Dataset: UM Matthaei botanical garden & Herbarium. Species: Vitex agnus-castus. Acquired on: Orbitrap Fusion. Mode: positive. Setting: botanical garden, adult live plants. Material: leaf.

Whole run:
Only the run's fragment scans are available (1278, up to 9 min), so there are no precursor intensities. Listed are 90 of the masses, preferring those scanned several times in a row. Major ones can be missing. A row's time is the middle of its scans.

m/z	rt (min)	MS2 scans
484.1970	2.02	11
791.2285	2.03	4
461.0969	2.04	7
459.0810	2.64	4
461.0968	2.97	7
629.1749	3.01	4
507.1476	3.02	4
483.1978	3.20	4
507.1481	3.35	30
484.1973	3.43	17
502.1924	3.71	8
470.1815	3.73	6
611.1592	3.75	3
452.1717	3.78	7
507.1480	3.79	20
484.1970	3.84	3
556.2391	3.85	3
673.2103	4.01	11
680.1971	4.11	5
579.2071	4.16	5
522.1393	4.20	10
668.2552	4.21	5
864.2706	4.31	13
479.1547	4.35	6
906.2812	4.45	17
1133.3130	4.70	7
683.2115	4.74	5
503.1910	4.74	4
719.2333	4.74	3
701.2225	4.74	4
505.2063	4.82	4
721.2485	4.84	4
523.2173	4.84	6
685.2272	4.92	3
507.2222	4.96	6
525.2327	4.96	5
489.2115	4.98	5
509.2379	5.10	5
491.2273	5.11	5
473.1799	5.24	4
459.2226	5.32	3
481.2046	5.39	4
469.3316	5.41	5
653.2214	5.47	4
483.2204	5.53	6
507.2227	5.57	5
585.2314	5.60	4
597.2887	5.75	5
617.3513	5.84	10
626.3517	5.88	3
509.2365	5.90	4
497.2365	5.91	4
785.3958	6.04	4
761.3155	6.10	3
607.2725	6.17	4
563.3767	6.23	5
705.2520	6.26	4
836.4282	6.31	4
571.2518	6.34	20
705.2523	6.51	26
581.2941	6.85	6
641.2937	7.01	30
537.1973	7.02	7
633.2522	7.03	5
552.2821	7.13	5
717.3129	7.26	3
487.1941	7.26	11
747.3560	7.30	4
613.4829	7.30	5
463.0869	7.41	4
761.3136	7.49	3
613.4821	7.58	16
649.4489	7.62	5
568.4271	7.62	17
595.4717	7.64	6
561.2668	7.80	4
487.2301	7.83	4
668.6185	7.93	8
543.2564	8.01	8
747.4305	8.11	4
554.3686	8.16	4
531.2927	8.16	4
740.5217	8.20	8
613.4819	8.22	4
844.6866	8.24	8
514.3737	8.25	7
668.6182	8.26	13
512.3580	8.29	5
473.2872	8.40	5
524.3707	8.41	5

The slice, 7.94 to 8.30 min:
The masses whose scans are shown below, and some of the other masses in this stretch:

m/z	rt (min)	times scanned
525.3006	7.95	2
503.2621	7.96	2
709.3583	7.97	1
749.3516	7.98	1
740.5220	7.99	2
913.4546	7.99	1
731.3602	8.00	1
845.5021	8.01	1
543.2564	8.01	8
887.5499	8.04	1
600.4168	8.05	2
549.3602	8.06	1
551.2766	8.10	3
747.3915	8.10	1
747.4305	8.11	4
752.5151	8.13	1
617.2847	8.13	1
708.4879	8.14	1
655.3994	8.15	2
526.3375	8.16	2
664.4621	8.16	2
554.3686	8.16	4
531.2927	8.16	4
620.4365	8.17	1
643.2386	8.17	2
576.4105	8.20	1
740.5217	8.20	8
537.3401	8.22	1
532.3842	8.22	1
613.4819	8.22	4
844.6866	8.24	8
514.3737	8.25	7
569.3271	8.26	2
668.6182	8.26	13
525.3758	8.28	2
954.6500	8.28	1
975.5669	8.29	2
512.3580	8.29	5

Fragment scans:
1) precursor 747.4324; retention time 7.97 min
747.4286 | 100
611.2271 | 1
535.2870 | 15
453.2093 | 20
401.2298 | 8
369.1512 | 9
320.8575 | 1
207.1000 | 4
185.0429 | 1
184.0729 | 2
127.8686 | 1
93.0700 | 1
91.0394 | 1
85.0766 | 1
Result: Low-mass fragments fit 93.0700 C7H9+, 91.0394 C3H7O3+, 85.0766 C4H9N2+.

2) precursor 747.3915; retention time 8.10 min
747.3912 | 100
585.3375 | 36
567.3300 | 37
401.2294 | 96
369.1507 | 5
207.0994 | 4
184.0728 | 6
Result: Tentative composition C38H60NaO13+.
Peak assignments: m/z 207.0994 C10H16NaO3+; m/z 401.2294 C22H34NaO5+; m/z 567.3300 C32H48NaO7+ (loss of C6H12O6); m/z 585.3375 C32H50NaO8+ (loss of C6H10O5); m/z 747.3912 C38H60NaO13+ precursor

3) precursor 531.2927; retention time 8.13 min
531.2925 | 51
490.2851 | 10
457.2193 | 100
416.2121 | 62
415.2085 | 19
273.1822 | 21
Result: Tentatively C=CC1(C)CC(=O)C2(O)C(C)(O1)C(OC(C)=O)C(OC(=O)CCC(C)C)C1C(C)(C)CCC(O)C12C (C28H44O8, [M+Na]+).
Peak assignments: m/z 273.1822 C16H26NaO2+; m/z 415.2085 C22H32NaO6+ (loss of C6H12O2); m/z 457.2193 C24H34NaO7+ (loss of C4H10O); m/z 531.2925 C28H44NaO8+ precursor
Structure candidates for C28H44O8 [M+Na]+, most likely first: C=CC1(C)CC(=O)C2(O)C(C)(O1)C(OC(C)=O)C(OC(=O)CCC(C)C)C1C(C)(C)CCC(O)C12C: 61%; not listed: 39%

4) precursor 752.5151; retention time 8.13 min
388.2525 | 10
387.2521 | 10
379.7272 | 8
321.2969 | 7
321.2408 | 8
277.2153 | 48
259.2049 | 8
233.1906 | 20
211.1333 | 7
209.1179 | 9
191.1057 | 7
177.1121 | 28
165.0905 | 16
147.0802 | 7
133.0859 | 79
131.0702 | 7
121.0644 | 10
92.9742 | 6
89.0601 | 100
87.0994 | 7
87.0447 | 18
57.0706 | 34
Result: Likely CC(C)(C)CC(C)(C)c1ccc(OCCOCCOCCOCCOCCOCCOCCOCCOCCOCCOCCOCCO)cc1 (C38H70O13, [M+NH4]+). Class: Benzene and substituted derivatives.
Peak assignments: m/z 57.0706 C4H9+ (piece *C(C)(C)C); m/z 87.0447 C4H7O2+; m/z 89.0601 C4H9O2+ (piece *CCOCCO); m/z 121.0644 C8H9O+; m/z 131.0702 C6H11O3+; m/z 133.0859 C6H13O3+ (piece *CCOCCOCCO); m/z 147.0802 C10H11O+; m/z 165.0905 C10H13O2+; m/z 177.1121 C8H17O4+ (piece *CCOCCOCCOCCO); m/z 209.1179 C12H17O3+; m/z 211.1333 C12H19O3+; m/z 233.1906 C16H25O+ (piece *CCOc1ccc(C(C)(C)CC(C)(C)C)cc1); m/z 259.2049 C18H27O+; m/z 277.2153 C18H29O2+ (piece *CCOCCOc1ccc(C(C)(C)CC(C)(C)C)cc1); m/z 387.2521 C24H35O4+
Structure candidates for C38H70O13 [M+NH4]+, most likely first: CC(C)(C)CC(C)(C)c1ccc(OCCOCCOCCOCCOCCOCCOCCOCCOCCOCCOCCOCCO)cc1: 73%; CCCCCCCCc1ccc(OCCOCCOCCOCCOCCOCCOCCOCCOCCOCCOCCOCCO)cc1: 4%; not listed: 23%

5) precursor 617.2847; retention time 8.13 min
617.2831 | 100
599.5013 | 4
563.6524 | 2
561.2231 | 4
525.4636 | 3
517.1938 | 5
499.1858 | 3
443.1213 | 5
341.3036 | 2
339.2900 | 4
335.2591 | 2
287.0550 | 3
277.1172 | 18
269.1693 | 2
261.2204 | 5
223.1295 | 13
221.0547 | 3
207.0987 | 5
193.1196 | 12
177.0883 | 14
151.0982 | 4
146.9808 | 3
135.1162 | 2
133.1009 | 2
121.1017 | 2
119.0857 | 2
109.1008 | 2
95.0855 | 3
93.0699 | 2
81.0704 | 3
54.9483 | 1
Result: Mass differences fit C4H8 to 561.2231. Low-mass fragments fit 135.1162 C10H15+, 133.1009 C10H13+, 121.1017 C9H13+, 119.0857 C9H11+, 109.1008 C8H13+, 95.0855 C7H11+, 93.0699 C7H9+, 81.0704 C6H9+.

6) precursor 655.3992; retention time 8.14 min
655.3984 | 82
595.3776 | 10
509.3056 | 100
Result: Tentative composition C40H56NaO6+. Another ion of the same compound would help confirm this.
Peak assignments: m/z 509.3056 C33H42NaO3+ (loss of C7H14O3); m/z 655.3984 C40H56NaO6+ precursor

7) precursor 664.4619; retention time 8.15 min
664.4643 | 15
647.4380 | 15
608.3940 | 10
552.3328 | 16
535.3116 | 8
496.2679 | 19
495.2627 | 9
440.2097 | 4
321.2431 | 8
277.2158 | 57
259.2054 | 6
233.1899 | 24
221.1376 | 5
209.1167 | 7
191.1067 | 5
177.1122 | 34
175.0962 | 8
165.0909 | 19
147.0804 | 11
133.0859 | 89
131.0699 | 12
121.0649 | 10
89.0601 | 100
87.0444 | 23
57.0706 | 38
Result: Likely formula C34H62O11 ([M+NH4]+, ion C34H66NO11+).
Peak assignments: m/z 57.0706 C4H9+; m/z 87.0444 C4H7O2+; m/z 89.0601 C4H9O2+; m/z 121.0649 C8H9O+; m/z 131.0699 C6H11O3+; m/z 133.0859 C6H13O3+; m/z 147.0804 C10H11O+; m/z 165.0909 C10H13O2+; m/z 175.0962 C8H15O4+; m/z 177.1122 C8H17O4+; m/z 191.1067 C12H15O2+; m/z 209.1167 C12H17O3+; m/z 221.1376 C10H21O5+; m/z 233.1899 C16H25O+; m/z 259.2054 C18H27O+; m/z 277.2158 C18H29O2+; m/z 321.2431 C20H33O3+; m/z 535.3116 C26H47O11+ (loss of C8H19N); m/z 647.4380 C34H63O11+ (loss of NH3); m/z 664.4643 C34H66NO11+ precursor
Structure candidates for C34H62O11 [M+NH4]+, most likely first: Oxtoxynol-10, CC(C)(C)CC(C)(C)c1ccc(OCCOCCOCCOCCOCCOCCOCCOCCOCCOCCO)cc1: 48%; CCCCCCCCc1ccc(OCCOCCOCCOCCOCCOCCOCCOCCOCCOCCO)cc1: 10%; not listed: 42%

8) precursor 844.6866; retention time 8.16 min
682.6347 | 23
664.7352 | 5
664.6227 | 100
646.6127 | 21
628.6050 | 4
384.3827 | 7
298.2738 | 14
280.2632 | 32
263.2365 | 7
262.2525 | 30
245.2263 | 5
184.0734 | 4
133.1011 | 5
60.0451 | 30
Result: A weak lead: HexCer 42:1;O4, C48H93NO10, [M+H]+.
Peak assignments: m/z 60.0451 C2H6NO+; m/z 133.1011 C10H13+; m/z 245.2263 C18H29+; m/z 262.2525 C18H32N+; m/z 263.2365 C18H31O+; m/z 280.2632 C18H34NO+; m/z 298.2738 C18H36NO2+; m/z 384.3827 C24H50NO2+; m/z 646.6127 C42H80NO3+ (loss of C6H14O7); m/z 664.6227 C42H82NO4+ (loss of C6H12O6); m/z 682.6347 C42H84NO5+ (loss of C6H10O5)

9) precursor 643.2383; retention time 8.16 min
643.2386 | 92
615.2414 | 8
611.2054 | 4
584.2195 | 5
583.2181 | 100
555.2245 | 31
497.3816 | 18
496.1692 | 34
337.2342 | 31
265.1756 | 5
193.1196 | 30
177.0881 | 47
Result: Likely formula C34H34N4O9 ([M+H]+, ion C34H35N4O9+). This scan alone may not settle the call.
Peak assignments: m/z 177.0881 C6H13N2O4+; m/z 555.2245 C31H31N4O6+ (loss of C3H4O3); m/z 583.2181 C32H31N4O7+ (loss of C2H4O2); m/z 643.2386 C34H35N4O9+ precursor

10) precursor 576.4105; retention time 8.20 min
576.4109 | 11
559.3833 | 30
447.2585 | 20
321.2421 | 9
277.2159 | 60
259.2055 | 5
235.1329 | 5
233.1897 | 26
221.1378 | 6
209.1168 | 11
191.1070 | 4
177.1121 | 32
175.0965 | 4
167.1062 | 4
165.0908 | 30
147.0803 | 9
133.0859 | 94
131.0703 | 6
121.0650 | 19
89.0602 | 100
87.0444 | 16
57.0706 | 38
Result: Tentatively Anapoe-X-114, CC(C)(C)CC(C)(C)c1ccc(OCCOCCOCCOCCOCCOCCOCCOCCO)cc1 (C30H54O9, [M+NH4]+).
Peak assignments: m/z 57.0706 C4H9+; m/z 87.0444 C4H7O2+; m/z 89.0602 C4H9O2+; m/z 121.0650 C8H9O+; m/z 131.0703 C6H11O3+; m/z 133.0859 C6H13O3+; m/z 147.0803 C10H11O+; m/z 165.0908 C10H13O2+; m/z 167.1062 C10H15O2+; m/z 175.0965 C8H15O4+; m/z 177.1121 C8H17O4+; m/z 191.1070 C12H15O2+; m/z 209.1168 C12H17O3+; m/z 221.1378 C10H21O5+; m/z 233.1897 C16H25O+; m/z 235.1329 C14H19O3+; m/z 259.2055 C18H27O+; m/z 277.2159 C18H29O2+; m/z 447.2585 C22H39O9+ (loss of C8H19N); m/z 559.3833 C30H55O9+ (loss of NH3); m/z 576.4109 C30H58NO9+ precursor
Structure candidates for C30H54O9 [M+NH4]+, most likely first: Anapoe-X-114, CC(C)(C)CC(C)(C)c1ccc(OCCOCCOCCOCCOCCOCCOCCOCCO)cc1: 54%; CCCCCCCCc1ccc(OCCOCCOCCOCCOCCOCCOCCOCCO)cc1: 11%; not listed: 35%

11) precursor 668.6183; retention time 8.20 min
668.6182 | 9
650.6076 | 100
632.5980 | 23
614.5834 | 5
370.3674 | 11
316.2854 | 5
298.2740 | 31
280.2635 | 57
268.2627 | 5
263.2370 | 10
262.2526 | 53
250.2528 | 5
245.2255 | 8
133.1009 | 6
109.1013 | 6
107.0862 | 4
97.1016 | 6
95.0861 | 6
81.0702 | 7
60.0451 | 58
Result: Likely formula C41H81NO5 ([M+H]+, ion C41H82NO5+).
Peak assignments: m/z 60.0451 C2H6NO+; m/z 81.0702 C6H9+; m/z 95.0861 C7H11+; m/z 97.1016 C7H13+; m/z 107.0862 C8H11+; m/z 109.1013 C8H13+; m/z 133.1009 C10H13+; m/z 245.2255 C18H29+; m/z 250.2528 C17H32N+; m/z 262.2526 C18H32N+; m/z 263.2370 C18H31O+; m/z 268.2627 C17H34NO+; m/z 280.2635 C18H34NO+; m/z 298.2740 C18H36NO2+; m/z 316.2854 C18H38NO3+; m/z 370.3674 C23H48NO2+; m/z 632.5980 C41H78NO3+ (loss of 2 H2O); m/z 650.6076 C41H80NO4+ (loss of H2O); m/z 668.6182 C41H82NO5+ precursor

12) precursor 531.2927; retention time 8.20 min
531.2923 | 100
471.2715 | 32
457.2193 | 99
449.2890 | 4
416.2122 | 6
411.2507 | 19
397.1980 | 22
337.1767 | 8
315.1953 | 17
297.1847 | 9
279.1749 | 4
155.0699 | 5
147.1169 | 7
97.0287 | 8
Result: Likely formula C28H44O8 ([M+Na]+, ion C28H44NaO8+).
Peak assignments: m/z 97.0287 C5H5O2+; m/z 147.1169 C11H15+; m/z 155.0699 C8H11O3+; m/z 279.1749 C20H23O+; m/z 297.1847 C20H25O2+; m/z 315.1953 C20H27O3+; m/z 337.1767 C20H26NaO3+ (loss of C8H18O5); m/z 397.1980 C22H30NaO5+ (loss of C6H14O3); m/z 411.2507 C24H36NaO4+ (loss of C4H8O4); m/z 457.2193 C24H34NaO7+ (loss of C4H10O); m/z 471.2715 C26H40NaO6+ (loss of C2H4O2); m/z 531.2923 C28H44NaO8+ precursor

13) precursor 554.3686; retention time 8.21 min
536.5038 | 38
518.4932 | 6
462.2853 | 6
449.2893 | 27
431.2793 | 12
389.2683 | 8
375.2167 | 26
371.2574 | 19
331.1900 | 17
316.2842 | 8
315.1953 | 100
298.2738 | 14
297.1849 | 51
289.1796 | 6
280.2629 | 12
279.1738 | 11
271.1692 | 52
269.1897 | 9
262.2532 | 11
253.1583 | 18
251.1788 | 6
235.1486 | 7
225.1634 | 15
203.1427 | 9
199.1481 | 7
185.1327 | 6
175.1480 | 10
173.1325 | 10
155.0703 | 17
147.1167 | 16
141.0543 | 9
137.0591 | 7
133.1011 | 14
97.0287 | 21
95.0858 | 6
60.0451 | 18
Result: Tentative composition C28H53NNaO8+. Another ion of the same compound would help confirm this.
Peak assignments: m/z 60.0451 C2H6NO+; m/z 95.0858 C7H11+; m/z 97.0287 C5H5O2+; m/z 133.1011 C10H13+; m/z 137.0591 C8H9O2+; m/z 141.0543 C7H9O3+; m/z 147.1167 C11H15+; m/z 155.0703 C8H11O3+; m/z 173.1325 C13H17+; m/z 175.1480 C13H19+; m/z 185.1327 C14H17+; m/z 199.1481 C15H19+; m/z 203.1427 C14H19O+; m/z 225.1634 C17H21+; m/z 235.1486 C18H19+; m/z 251.1788 C19H23+; m/z 253.1583 C18H21O+; m/z 262.2532 C18H32N+; m/z 269.1897 C19H25O+; m/z 271.1692 C18H23O2+; m/z 279.1738 C20H23O+; m/z 280.2629 C18H34NO+; m/z 289.1796 C18H25O3+; m/z 297.1849 C20H25O2+; m/z 298.2738 C18H36NO2+; m/z 316.2842 C18H38NO3+; m/z 389.2683 C22H38NaO4+ (loss of C6H15NO4); m/z 431.2793 C26H39O5+

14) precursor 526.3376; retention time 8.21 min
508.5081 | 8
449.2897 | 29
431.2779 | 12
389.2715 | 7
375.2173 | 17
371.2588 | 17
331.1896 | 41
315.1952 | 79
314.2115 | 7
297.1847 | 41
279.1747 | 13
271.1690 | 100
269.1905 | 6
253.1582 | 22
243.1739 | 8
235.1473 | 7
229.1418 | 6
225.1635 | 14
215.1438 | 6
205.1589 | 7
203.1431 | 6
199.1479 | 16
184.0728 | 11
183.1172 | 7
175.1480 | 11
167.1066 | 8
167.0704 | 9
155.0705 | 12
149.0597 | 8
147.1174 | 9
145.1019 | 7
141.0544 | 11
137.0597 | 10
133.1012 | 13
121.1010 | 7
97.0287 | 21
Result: Appears at about the same time as scan 3, and the two masses fit one molecule, C28H44O8, as [M+Na]+ there and [M+NH4]+ here. That would make the ion C28H48NO8+.
Peak assignments: m/z 97.0287 C5H5O2+; m/z 121.1010 C9H13+; m/z 133.1012 C10H13+; m/z 137.0597 C8H9O2+; m/z 141.0544 C7H9O3+; m/z 145.1019 C11H13+; m/z 147.1174 C11H15+; m/z 149.0597 C9H9O2+; m/z 155.0705 C8H11O3+; m/z 167.0704 C9H11O3+; m/z 167.1066 C10H15O2+; m/z 175.1480 C13H19+; m/z 183.1172 C14H15+; m/z 199.1479 C15H19+; m/z 203.1431 C14H19O+; m/z 205.1589 C14H21O+; m/z 215.1438 C15H19O+; m/z 225.1635 C17H21+; m/z 235.1473 C18H19+; m/z 243.1739 C17H23O+; m/z 253.1582 C18H21O+; m/z 269.1905 C19H25O+; m/z 271.1690 C18H23O2+; m/z 279.1747 C20H23O+; m/z 431.2779 C26H39O5+; m/z 449.2897 C26H41O6+ (loss of C2H7NO2)

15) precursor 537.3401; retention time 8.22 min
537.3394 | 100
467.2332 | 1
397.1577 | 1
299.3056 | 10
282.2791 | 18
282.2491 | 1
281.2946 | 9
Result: Ion formula C28H50NaO8+; adduct and structure open. Another ion of the same compound would help confirm this.

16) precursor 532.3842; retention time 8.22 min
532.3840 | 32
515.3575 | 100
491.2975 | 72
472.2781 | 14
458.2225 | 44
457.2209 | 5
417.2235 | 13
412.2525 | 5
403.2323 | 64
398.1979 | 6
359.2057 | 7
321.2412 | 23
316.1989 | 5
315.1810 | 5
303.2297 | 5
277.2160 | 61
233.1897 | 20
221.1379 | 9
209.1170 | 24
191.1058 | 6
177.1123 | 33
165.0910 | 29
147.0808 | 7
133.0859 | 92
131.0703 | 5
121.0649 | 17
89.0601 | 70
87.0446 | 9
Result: Likely CC(C)(C)CC(C)(C)c1ccc(OCCOCCOCCOCCOCCOCCOCCO)cc1 (C28H50O8, [M+NH4]+).
Peak assignments: m/z 87.0446 C4H7O2+; m/z 121.0649 C8H9O+; m/z 131.0703 C6H11O3+; m/z 147.0808 C10H11O+; m/z 165.0910 C10H13O2+; m/z 209.1170 C12H17O3+; m/z 233.1897 C16H25O+ (piece *CCOc1ccc(C(C)(C)CC(C)(C)C)cc1); m/z 277.2160 C18H29O2+ (piece *CCOCCOc1ccc(C(C)(C)CC(C)(C)C)cc1); m/z 315.1810 C16H27O6+; m/z 359.2057 C18H31O7+ (loss of C10H23NO); m/z 403.2323 C20H35O8+ (piece *c1ccc(OCCOCCOCCOCCOCCOCCOCCO)cc1); m/z 515.3575 C28H51O8+ (loss of NH3); m/z 532.3840 C28H54NO8+ precursor
Structure candidates for C28H50O8 [M+NH4]+, most likely first: CC(C)(C)CC(C)(C)c1ccc(OCCOCCOCCOCCOCCOCCOCCO)cc1: 76%; not listed: 24%

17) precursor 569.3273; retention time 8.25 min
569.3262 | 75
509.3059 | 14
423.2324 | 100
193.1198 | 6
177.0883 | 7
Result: Mass differences fit C2H4O2 to 509.3059.

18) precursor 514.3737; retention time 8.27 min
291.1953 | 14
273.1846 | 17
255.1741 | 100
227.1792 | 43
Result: Ion formula C28H52NO7+; adduct and structure open. Another ion of the same compound would help confirm this.
Peak assignments: m/z 227.1792 C17H23+; m/z 255.1741 C18H23O+; m/z 273.1846 C18H25O2+

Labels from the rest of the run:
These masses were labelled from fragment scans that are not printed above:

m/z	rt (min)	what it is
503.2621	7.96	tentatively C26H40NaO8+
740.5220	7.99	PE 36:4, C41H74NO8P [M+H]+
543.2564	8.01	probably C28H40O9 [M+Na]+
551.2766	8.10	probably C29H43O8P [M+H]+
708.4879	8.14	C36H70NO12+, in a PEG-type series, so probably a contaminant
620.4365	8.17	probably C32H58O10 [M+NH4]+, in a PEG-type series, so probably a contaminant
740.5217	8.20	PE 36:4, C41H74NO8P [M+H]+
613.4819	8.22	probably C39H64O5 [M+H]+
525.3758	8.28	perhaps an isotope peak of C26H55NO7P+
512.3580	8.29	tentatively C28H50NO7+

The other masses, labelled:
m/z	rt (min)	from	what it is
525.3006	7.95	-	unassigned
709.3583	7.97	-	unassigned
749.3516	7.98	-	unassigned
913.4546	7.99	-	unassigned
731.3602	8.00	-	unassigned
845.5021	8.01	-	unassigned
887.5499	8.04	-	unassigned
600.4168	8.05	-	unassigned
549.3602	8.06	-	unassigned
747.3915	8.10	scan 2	tentatively C38H60NaO13+
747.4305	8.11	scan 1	unassigned
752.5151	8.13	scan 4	likely CC(C)(C)CC(C)(C)c1ccc(OCCOCCOCCOCCOCCOCCOCCOCCOCCOCCOCCOCCO)cc1, C38H70O13 [M+NH4]+, usually a lab contaminant
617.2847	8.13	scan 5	unassigned
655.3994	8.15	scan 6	tentatively C40H56NaO6+
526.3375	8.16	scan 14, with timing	probably [M+NH4]+ of the molecule that gives 531.2927 (C28H44O8)
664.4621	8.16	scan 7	probably C34H62O11 [M+NH4]+, in a PEG-type series, so probably a contaminant
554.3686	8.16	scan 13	tentatively C28H53NNaO8+
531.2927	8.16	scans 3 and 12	tentatively C=CC1(C)CC(=O)C2(O)C(C)(O1)C(OC(C)=O)C(OC(=O)CCC(C)C)C1C(C)(C)CCC(O)C12C, C28H44O8 [M+Na]+
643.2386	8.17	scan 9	probably C34H34N4O9 [M+H]+
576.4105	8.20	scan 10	tentatively Anapoe-X-114, C30H54O9 [M+NH4]+, usually a lab contaminant
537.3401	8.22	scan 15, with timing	probably [M+Na]+ of the molecule that gives 532.3842 (C28H50O8), usually a lab contaminant
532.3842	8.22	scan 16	likely CC(C)(C)CC(C)(C)c1ccc(OCCOCCOCCOCCOCCOCCOCCO)cc1, C28H50O8 [M+NH4]+, usually a lab contaminant
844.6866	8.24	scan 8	tentatively HexCer 42:1;O4, C48H93NO10 [M+H]+
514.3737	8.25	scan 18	probably C28H52NO7+
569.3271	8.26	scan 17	unassigned
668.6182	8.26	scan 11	probably C41H81NO5 [M+H]+
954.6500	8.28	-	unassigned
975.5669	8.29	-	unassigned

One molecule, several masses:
- At 8.16 min, 2 masses probably come from one molecule, tentatively C=CC1(C)CC(=O)C2(O)C(C)(O1)C(OC(C)=O)C(OC(=O)CCC(C)C)C1C(C)(C)CCC(O)C12C (C28H44O8): 531.2927 [M+Na]+ and 526.3375 [M+NH4]+.
- At 8.22 min, 2 masses probably come from one molecule, likely CC(C)(C)CC(C)(C)c1ccc(OCCOCCOCCOCCOCCOCCOCCO)cc1 (C28H50O8), usually a lab contaminant: 532.3842 [M+NH4]+ and 537.3401 [M+Na]+.